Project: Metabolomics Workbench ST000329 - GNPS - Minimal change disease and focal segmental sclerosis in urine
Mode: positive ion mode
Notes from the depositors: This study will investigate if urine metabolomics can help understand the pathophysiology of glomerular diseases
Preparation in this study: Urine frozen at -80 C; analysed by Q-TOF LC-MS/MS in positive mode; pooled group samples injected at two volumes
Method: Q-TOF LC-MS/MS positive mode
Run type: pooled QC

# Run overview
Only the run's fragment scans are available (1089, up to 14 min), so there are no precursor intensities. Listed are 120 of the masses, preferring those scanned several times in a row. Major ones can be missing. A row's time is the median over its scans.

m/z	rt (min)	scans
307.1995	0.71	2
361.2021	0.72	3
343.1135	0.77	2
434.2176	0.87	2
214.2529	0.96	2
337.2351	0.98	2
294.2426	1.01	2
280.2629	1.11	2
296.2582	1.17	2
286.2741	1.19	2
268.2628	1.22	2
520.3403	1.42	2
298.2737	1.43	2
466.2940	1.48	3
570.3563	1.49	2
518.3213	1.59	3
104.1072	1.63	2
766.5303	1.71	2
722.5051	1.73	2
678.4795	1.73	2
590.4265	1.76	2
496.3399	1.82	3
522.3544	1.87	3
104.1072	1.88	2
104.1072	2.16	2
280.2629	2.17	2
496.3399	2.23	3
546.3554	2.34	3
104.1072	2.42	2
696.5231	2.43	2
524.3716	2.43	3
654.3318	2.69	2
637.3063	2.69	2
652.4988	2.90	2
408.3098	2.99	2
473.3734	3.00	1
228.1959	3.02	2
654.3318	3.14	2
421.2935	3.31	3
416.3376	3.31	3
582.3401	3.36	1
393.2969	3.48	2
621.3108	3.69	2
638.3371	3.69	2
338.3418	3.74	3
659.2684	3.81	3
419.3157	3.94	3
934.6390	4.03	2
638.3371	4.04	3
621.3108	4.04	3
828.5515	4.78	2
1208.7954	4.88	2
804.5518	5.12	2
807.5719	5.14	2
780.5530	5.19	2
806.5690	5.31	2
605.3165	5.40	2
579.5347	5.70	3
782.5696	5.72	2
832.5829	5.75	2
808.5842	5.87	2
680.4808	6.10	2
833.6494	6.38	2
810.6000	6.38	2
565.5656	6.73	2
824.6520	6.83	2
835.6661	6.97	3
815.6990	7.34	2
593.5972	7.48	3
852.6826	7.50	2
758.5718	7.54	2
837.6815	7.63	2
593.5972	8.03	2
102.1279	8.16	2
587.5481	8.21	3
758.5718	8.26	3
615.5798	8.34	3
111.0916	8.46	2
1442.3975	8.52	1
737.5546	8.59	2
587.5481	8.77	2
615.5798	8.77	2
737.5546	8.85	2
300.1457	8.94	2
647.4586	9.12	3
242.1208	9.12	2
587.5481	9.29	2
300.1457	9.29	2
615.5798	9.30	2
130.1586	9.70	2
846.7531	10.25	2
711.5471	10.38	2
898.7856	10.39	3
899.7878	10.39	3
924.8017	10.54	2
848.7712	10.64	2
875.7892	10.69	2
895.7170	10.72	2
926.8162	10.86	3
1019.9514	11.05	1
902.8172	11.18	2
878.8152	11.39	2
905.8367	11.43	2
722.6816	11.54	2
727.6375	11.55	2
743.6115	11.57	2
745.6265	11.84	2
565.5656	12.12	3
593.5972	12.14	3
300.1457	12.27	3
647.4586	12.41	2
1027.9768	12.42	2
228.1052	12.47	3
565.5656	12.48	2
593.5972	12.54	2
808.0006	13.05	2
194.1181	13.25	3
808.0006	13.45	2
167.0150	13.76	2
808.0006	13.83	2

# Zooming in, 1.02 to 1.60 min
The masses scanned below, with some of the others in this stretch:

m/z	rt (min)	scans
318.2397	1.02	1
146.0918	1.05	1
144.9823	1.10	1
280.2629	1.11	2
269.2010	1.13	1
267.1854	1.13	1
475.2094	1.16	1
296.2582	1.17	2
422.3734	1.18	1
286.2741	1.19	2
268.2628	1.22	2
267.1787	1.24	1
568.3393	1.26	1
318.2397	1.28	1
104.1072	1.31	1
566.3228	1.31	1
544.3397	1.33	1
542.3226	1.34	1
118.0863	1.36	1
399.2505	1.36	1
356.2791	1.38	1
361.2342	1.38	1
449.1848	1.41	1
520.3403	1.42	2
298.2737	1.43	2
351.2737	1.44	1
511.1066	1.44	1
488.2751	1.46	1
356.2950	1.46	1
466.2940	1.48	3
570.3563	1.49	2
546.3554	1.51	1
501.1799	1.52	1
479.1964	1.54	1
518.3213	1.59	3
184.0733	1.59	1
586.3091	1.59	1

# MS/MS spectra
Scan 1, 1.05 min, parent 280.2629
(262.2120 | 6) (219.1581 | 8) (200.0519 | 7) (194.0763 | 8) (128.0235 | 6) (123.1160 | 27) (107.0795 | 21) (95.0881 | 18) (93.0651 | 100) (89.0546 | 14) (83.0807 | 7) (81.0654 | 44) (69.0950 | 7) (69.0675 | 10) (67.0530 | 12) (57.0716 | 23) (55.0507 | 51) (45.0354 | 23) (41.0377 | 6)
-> The ion is C18H34NO+. Some main peaks are unassigned, so the spectrum may be mixed.

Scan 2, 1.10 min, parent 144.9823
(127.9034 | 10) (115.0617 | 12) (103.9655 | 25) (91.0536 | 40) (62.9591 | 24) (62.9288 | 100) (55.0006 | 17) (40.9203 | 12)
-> Likely inorganic or metal-containing ion. (p = 0.65)

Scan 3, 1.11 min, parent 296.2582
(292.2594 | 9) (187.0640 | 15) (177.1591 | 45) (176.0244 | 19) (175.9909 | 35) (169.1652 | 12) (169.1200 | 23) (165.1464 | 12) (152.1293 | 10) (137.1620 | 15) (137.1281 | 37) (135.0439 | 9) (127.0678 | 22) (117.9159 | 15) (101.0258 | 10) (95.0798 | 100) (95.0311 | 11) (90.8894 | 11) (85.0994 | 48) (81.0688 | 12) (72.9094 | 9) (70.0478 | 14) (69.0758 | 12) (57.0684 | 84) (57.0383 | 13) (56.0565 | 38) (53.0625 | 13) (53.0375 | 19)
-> Best ion formula, uncertain: C18H34NO2+. Some main peaks are unassigned, so the spectrum may be mixed.

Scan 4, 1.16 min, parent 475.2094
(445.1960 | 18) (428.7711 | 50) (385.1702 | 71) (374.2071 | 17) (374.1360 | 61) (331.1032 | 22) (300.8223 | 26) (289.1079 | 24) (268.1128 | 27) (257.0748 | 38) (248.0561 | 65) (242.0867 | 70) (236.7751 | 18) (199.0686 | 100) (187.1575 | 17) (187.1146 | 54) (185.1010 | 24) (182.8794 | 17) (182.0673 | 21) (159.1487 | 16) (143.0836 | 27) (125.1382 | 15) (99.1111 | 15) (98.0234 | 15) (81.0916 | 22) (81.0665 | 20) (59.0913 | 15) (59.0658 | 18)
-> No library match. Formula: undetermined. Mass differences fit CH2O to 445.1960. Fragments with one fitting formula: 159.1487 C8H19N2O+, 98.0234 C4H4NO2+.

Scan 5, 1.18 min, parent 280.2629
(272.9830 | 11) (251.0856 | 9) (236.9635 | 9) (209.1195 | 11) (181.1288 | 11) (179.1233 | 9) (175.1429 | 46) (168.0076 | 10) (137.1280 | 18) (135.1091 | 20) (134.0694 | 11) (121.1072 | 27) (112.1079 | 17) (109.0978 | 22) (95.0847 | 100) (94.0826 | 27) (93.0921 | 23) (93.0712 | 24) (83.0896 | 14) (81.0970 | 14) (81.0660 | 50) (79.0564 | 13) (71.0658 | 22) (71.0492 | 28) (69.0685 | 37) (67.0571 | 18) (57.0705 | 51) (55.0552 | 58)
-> The ion is C18H34NO+. Some main peaks are unassigned, so the spectrum may be mixed.

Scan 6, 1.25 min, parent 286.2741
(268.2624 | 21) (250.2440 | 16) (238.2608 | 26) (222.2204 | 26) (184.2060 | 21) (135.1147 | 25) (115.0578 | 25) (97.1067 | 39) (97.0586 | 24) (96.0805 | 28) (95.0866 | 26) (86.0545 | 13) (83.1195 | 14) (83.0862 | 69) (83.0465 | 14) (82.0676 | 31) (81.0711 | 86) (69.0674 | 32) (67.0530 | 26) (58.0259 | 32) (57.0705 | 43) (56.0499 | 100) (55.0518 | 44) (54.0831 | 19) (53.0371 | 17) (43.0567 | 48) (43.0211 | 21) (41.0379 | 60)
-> The ion is C17H36NO2+.

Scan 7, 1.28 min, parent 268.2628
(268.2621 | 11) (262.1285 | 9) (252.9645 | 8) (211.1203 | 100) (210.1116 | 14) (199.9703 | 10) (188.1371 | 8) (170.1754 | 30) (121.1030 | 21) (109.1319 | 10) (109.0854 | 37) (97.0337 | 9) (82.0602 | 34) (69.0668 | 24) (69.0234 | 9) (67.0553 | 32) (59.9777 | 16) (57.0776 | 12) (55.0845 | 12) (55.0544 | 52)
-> Best ion formula, uncertain: C17H34NO+. Another ion of the same compound would help confirm this. Some main peaks are unassigned, so the spectrum may be mixed.

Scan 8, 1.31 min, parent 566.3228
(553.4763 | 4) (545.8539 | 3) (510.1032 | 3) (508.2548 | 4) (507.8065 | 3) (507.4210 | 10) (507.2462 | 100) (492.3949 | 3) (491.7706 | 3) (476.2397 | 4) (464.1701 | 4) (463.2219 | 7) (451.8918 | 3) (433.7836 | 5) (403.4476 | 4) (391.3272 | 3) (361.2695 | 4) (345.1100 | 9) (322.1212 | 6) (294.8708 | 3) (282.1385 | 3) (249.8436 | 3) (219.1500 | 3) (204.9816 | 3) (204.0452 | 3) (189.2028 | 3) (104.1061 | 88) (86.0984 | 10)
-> Probably LPC 20:4, C28H50NO7P, as [M+Na]+. (p = 0.81).
Peaks:
507.2462 C25H41NaO7P+ (loss of C3H9N)
345.1100 C15H22O7P+
104.1061 C5H14NO+

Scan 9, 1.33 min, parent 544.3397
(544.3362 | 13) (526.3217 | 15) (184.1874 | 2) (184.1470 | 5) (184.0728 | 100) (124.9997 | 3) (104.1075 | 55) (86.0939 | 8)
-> Appears at about the same time as scan 8, and together they fit one molecule, C28H50NO7P, as [M+Na]+ there and [M+H]+ here. [M+H]+ of LPC 20:4, C28H50NO7P (rule-based lipid annotation). The chain is known only by its carbons and double bonds.
Peaks:
544.3362 C28H51NO7P+ precursor
184.0728 C5H15NO4P+
104.1075 C5H14NO+

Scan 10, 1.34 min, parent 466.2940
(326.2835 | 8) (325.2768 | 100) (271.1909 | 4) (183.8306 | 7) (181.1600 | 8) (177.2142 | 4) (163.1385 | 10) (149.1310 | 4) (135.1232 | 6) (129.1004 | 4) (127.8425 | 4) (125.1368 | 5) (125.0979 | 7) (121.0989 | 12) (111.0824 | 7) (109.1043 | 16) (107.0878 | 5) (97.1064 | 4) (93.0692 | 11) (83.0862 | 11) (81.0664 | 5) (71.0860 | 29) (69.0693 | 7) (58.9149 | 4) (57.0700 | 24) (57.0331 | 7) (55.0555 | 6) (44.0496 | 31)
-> The ion is C22H45NO7P+.

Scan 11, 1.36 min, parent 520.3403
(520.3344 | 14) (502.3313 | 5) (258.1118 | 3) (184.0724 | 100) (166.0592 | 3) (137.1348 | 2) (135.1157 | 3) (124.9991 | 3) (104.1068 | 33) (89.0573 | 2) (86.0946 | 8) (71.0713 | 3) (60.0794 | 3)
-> LPC 18:2, C26H50NO7P, [M+H]+; lysophosphatidylcholine by its class-specific fragments. The chain is known only by its carbons and double bonds.
Peaks:
520.3344 C26H51NO7P+ precursor
184.0724 C5H15NO4P+
104.1068 C5H14NO+

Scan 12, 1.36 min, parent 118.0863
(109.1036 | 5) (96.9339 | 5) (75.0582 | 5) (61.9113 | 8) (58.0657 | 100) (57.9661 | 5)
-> The ion is C5H12NO2+. Possibly formed in the source. (p = 1.00).
Peaks:
58.0657 C3H8N+ (loss of C2H4O2)

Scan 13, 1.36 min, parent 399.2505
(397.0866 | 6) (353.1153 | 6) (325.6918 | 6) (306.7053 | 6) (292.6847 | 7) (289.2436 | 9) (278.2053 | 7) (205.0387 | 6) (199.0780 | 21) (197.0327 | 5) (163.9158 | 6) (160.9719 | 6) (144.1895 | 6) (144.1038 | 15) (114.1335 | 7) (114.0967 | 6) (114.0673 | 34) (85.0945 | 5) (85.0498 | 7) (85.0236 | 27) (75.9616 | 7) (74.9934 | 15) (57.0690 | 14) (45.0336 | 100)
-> Likely Tri(butoxyethyl)phosphate, CCCCOCCOP(=O)(OCCOCCCC)OCCOCCCC (C18H39O7P, [M+H]+). (p = 0.75).
Candidates for C18H39O7P [M+H]+, with the chance of each:
0.75 Tri(butoxyethyl)phosphate, CCCCOCCOP(=O)(OCCOCCCC)OCCOCCCC
0.25 other
Peaks:
57.0690 C4H9+
45.0336 C2H5O+

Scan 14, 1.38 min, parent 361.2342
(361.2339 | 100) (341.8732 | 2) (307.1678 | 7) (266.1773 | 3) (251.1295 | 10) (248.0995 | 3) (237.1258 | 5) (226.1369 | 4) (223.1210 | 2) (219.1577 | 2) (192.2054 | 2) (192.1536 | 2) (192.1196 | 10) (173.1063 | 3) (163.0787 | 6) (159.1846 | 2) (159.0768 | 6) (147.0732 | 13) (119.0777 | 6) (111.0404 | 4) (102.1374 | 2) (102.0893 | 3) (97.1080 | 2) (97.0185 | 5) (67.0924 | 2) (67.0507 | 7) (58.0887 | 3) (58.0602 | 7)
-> The ion is C20H34NaO4+. Another ion of the same compound would help confirm this.

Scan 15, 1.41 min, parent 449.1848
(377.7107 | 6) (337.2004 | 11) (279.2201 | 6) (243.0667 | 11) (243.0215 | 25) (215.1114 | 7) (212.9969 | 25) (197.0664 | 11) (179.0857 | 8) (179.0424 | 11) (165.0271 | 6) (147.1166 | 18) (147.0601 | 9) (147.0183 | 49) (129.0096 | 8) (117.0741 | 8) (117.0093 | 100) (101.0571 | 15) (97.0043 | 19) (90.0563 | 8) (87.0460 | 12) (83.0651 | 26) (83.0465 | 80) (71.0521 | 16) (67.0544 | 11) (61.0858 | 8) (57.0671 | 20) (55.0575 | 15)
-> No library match. Formula: undetermined. Fragments with one fitting formula: 147.1166 C11H15+, 67.0544 C5H7+.

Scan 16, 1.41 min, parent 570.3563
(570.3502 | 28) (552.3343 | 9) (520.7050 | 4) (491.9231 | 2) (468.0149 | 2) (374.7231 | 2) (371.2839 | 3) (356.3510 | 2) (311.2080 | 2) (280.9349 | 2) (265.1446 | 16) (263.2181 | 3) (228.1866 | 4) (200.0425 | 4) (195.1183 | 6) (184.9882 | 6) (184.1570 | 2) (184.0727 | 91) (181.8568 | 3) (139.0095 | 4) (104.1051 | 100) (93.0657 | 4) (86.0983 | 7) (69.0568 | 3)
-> Level 3: LPC 22:5 | C30H52NO7P | [M+H]+.
Peaks:
570.3502 C30H53NO7P+ precursor
265.1446 C18H19NO+•
184.0727 C5H15NO4P+

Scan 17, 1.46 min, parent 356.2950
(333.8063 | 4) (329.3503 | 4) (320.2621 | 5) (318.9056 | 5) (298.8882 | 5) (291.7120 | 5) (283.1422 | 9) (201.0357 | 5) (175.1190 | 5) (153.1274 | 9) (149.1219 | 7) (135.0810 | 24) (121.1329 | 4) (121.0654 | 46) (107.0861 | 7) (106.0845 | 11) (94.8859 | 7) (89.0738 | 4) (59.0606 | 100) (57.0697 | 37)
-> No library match. Formula: undetermined. Fragments with one fitting formula: 153.1274 C10H17O+, 59.0606 C2H7N2+, 57.0697 C4H9+.

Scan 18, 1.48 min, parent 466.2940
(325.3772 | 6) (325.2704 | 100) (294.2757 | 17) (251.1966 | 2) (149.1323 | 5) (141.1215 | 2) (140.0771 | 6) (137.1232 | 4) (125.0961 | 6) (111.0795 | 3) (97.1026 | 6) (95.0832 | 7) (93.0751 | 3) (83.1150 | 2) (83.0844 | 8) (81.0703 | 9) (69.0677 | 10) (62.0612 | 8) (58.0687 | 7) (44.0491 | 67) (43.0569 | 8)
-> Fragments are those of a lysophosphatidylethanolamine. Mass fits LPE 17:1, C22H44NO7P, as [M+H]+. The chain is known only by its carbons and double bonds.
Peaks:
149.1323 C11H17+
125.0961 C8H13O+
83.0844 C6H11+
81.0703 C6H9+
44.0491 C2H6N+

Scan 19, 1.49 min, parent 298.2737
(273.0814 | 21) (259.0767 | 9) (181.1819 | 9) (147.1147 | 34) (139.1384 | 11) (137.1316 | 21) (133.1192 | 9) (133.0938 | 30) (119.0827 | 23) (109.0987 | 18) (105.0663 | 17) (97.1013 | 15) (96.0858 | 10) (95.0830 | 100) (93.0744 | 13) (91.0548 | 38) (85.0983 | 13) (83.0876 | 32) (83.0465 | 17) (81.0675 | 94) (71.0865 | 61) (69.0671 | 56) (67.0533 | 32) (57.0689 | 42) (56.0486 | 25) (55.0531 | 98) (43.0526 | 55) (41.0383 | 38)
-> The ion is C18H36NO2+. A better scan would help confirm this. Some main peaks are unassigned, so the spectrum may be mixed.

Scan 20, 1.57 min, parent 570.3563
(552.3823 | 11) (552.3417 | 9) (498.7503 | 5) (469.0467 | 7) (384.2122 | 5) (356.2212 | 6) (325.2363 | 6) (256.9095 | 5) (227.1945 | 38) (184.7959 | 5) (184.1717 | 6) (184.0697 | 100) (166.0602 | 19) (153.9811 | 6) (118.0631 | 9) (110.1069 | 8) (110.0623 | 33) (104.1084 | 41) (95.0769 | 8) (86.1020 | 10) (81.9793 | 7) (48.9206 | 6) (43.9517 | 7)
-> The ion is C30H53NO7P+.

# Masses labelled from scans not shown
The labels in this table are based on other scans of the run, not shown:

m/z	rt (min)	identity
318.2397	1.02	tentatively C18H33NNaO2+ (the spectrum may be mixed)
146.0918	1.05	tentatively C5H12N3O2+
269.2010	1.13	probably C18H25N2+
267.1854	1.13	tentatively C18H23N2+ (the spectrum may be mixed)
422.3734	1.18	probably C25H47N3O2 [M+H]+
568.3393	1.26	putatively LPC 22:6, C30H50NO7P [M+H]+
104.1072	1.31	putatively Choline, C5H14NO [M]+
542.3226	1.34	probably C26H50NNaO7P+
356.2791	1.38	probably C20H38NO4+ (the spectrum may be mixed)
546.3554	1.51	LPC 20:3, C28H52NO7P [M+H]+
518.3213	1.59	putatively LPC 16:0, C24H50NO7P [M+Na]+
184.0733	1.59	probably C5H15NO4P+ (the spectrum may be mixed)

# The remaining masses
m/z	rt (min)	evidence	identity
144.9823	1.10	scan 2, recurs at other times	probably an inorganic or metal-containing ion (perhaps background, or a peak's tail)
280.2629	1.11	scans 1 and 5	probably C18H34NO+ (the spectrum may be mixed)
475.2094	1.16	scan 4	unknown
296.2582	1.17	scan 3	tentatively C18H34NO2+ (the spectrum may be mixed)
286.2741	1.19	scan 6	probably C17H36NO2+
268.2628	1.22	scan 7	tentatively C17H34NO+ (the spectrum may be mixed)
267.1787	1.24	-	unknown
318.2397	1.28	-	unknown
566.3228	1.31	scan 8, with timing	probably [M+Na]+ of the molecule that gives 544.3397 (LPC 20:4)
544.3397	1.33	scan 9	LPC 20:4, C28H50NO7P [M+H]+
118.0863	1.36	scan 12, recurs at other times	C5H12NO2+ (perhaps background, or a peak's tail)
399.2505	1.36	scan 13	likely Tri(butoxyethyl)phosphate, C18H39O7P [M+H]+, usually a lab contaminant
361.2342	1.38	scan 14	probably C20H34NaO4+
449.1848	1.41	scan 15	unknown
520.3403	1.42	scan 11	LPC 18:2, C26H50NO7P [M+H]+
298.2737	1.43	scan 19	probably C18H36NO2+ (the spectrum may be mixed)
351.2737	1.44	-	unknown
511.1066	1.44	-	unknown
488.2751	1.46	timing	probably [M+Na]+ of the molecule that gives 466.2940 (LPE 17:1)
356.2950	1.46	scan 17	unknown
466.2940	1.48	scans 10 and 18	LPE 17:1, C22H44NO7P [M+H]+
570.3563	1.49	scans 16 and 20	LPC 22:5, C30H52NO7P [M+H]+
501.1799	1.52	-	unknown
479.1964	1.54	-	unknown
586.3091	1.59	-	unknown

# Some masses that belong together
- At 1.33 min, 2 masses probably come from one molecule, LPC 20:4 (C28H50NO7P): 544.3397 [M+H]+ and 566.3228 [M+Na]+.
- At 1.48 min, 2 masses probably come from one molecule, LPE 17:1 (C22H44NO7P): 466.2940 [M+H]+ and 488.2751 [M+Na]+.